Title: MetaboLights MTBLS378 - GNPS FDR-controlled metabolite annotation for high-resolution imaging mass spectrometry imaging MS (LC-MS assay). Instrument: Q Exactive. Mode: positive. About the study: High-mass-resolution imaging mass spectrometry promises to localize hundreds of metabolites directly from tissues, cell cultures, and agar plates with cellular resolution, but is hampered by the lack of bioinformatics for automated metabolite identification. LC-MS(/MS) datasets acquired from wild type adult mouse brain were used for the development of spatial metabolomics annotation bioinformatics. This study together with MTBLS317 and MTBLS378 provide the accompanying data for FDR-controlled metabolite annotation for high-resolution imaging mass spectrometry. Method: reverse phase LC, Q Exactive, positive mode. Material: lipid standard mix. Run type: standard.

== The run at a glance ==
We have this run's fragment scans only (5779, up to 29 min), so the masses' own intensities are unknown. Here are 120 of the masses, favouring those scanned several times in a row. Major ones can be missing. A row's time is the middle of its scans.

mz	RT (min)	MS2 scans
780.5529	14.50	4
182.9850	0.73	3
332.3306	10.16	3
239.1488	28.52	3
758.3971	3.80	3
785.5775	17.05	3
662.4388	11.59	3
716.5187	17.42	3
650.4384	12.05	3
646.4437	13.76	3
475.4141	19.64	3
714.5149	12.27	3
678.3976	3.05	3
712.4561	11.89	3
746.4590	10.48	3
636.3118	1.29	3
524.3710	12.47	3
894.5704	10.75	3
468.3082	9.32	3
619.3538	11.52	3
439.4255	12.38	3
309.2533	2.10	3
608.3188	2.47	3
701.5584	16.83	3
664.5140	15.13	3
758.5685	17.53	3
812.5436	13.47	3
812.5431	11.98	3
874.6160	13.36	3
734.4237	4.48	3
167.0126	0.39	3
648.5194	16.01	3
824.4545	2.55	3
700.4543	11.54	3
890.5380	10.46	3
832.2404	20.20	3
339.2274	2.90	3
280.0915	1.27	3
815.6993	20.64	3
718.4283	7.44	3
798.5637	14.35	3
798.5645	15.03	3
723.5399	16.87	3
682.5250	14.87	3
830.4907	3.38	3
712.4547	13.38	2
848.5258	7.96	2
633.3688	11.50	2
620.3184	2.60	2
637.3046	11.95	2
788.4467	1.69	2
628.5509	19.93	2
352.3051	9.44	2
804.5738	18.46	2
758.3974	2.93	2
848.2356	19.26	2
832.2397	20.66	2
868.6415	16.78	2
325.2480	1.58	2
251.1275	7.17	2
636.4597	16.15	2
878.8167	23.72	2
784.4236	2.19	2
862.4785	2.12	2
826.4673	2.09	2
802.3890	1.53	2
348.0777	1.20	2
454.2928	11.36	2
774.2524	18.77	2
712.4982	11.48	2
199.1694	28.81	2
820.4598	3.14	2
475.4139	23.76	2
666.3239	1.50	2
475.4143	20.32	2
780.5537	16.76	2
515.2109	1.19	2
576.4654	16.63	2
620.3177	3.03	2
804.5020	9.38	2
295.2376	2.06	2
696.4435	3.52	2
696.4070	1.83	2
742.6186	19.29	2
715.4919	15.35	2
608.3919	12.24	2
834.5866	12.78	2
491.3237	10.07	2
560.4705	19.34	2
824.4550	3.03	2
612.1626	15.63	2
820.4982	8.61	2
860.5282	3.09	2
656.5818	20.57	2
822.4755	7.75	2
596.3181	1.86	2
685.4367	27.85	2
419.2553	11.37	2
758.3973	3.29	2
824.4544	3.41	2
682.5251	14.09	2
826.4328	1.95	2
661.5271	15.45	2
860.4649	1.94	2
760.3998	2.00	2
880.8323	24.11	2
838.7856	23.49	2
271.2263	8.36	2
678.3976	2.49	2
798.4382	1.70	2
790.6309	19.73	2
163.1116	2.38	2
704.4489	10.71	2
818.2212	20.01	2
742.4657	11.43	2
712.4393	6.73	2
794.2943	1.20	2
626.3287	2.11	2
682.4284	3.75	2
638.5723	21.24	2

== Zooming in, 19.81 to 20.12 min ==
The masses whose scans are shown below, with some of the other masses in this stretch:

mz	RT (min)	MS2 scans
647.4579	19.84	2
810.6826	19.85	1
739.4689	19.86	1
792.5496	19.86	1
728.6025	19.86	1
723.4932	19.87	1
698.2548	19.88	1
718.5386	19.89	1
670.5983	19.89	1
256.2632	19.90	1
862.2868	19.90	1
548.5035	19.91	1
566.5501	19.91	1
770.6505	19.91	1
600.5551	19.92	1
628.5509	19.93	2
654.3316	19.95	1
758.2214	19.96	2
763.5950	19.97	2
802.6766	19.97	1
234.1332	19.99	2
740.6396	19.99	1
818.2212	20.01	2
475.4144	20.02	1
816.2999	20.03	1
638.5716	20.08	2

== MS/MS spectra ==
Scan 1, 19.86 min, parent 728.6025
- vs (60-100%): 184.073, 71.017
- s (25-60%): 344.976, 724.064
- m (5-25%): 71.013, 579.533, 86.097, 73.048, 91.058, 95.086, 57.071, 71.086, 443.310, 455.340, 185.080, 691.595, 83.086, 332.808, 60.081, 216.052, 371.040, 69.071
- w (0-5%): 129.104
Small ions: 95.086 C7H11+, 86.097 C5H12N+, 83.086 C6H11+, 71.086 C5H11+, 71.013 C3H3O2+.

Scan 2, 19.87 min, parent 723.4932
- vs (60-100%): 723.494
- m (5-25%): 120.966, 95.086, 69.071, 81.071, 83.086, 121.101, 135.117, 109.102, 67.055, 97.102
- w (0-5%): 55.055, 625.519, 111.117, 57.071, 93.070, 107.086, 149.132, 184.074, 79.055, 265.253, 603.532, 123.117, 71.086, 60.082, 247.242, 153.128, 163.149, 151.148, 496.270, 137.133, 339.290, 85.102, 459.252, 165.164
Mass differences fit H3PO4 to 625.519. Best ion formula, uncertain: C39H73NaO8P+. (p = 0.81)

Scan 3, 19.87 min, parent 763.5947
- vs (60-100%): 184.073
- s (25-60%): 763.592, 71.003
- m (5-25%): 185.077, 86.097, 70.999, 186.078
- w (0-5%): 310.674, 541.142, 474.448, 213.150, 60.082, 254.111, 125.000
Best ion formula, uncertain: C41H84N2O8P+. (p = 0.68)

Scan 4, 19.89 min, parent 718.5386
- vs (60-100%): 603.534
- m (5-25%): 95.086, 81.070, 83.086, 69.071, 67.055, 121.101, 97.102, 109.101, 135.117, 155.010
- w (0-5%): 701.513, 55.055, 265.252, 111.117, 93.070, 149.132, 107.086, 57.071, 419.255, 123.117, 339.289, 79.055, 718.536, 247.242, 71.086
Composition C39H77NO8P+; not identified further. (p = 0.99) Likely class: Glycerophospholipids.

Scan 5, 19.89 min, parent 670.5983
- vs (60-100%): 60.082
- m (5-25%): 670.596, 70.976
Best ion formula, uncertain: C40H80NO6+. (p = 0.82)

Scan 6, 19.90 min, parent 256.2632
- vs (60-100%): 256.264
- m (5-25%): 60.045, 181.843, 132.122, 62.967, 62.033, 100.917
Best ion formula, uncertain: C16H34NO+.

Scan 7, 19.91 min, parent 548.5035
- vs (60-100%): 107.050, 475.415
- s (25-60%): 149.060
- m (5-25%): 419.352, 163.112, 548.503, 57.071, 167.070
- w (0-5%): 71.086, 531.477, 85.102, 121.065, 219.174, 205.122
Likely Irganox 1076, CCCCCCCCCCCCCCCCCCOC(=O)CCc1cc(C(C)(C)C)c(O)c(C(C)(C)C)c1 or a close isomer (C35H62O3, [M+NH4]+). (p = 0.72) Likely class: Fatty Acyls.

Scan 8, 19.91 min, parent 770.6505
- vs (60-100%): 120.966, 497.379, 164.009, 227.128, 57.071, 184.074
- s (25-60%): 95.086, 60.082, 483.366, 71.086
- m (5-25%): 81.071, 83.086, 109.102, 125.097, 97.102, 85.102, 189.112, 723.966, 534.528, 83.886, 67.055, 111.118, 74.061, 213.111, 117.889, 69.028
Small ions: 95.086 C7H11+, 83.086 C6H11+, 81.071 C6H9+, 71.086 C5H11+, 60.082 C3H10N+.

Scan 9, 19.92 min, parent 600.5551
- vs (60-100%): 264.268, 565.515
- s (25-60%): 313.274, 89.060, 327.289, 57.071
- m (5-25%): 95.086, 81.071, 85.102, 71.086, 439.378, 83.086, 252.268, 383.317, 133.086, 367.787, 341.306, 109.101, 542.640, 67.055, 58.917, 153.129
Best ion formula, uncertain: C36H74NO5+.

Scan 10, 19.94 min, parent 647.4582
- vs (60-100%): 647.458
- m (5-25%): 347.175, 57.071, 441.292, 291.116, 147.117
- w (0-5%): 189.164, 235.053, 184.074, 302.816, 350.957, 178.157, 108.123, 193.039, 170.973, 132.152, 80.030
Likely formula C42H63O3P ([M+H]+, ion C42H64O3P+). A better scan would help confirm this. (p = 0.91)

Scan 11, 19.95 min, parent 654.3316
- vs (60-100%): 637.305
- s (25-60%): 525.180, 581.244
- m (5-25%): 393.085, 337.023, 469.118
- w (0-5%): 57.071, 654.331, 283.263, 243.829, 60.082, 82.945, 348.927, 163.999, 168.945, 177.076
Best ion formula, uncertain: C33H54NO8P2+.

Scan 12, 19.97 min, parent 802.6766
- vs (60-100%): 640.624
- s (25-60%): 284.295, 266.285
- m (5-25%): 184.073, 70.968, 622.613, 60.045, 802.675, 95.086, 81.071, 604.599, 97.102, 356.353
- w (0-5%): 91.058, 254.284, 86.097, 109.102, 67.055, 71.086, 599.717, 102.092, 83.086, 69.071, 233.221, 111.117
Composition C46H92NO9+; not identified further.

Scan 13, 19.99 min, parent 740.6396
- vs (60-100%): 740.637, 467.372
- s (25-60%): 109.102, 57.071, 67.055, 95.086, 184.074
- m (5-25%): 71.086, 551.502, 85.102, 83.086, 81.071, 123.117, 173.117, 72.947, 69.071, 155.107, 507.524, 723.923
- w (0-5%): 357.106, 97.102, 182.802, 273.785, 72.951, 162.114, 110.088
Small ions: 109.102 C8H13+, 95.086 C7H11+, 85.102 C6H13+, 71.086 C5H11+, 67.055 C5H7+.

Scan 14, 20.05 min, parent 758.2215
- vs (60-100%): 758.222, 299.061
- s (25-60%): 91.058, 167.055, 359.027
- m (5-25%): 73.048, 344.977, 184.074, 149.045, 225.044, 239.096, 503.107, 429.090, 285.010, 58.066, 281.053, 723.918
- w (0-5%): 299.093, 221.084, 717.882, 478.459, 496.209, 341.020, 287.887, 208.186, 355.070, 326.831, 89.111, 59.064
Likely siloxane background ion. (p = 0.95)

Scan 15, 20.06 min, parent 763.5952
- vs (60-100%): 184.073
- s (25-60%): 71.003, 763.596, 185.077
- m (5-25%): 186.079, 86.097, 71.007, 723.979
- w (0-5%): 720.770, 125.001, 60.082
Best ion formula, uncertain: C41H84N2O8P+. (p = 0.68)

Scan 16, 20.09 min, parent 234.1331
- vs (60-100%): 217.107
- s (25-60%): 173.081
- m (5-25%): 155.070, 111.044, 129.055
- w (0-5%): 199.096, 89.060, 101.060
Mass differences fit NH3 to 217.107. Composition C10H20NO5+; not identified further.

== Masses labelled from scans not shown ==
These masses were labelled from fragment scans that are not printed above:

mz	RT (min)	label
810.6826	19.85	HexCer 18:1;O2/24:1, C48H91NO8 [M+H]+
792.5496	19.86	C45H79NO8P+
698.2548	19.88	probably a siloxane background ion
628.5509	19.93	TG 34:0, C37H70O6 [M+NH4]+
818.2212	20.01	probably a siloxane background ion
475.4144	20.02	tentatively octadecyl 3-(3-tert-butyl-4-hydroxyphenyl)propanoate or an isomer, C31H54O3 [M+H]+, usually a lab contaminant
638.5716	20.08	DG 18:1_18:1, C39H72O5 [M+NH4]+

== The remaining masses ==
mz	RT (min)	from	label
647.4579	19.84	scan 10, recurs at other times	probably C42H63O3P [M+H]+ (perhaps background, or a peak's tail)
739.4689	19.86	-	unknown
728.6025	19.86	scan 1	unknown
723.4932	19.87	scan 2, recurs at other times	tentatively C39H73NaO8P+ (perhaps background, or a peak's tail)
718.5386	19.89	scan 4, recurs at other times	C39H77NO8P+ (perhaps background, or a peak's tail)
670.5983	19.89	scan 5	tentatively C40H80NO6+
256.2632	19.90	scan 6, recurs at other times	tentatively C16H34NO+ (perhaps background, or a peak's tail)
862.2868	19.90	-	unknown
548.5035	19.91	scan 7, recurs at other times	likely Irganox 1076 or an isomer, C35H62O3 [M+NH4]+, usually a lab contaminant (perhaps background, or a peak's tail)
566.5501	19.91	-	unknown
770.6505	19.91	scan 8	unknown
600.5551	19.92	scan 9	tentatively C36H74NO5+
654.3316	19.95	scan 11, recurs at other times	tentatively C33H54NO8P2+ (perhaps background, or a peak's tail)
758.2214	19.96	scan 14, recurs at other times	probably a siloxane background ion (perhaps background, or a peak's tail)
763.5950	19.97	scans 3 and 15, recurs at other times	tentatively C41H84N2O8P+ (perhaps background, or a peak's tail)
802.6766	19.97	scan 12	probably C46H92NO9+
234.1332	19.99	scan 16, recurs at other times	probably C10H20NO5+ (perhaps background, or a peak's tail)
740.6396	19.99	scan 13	unknown
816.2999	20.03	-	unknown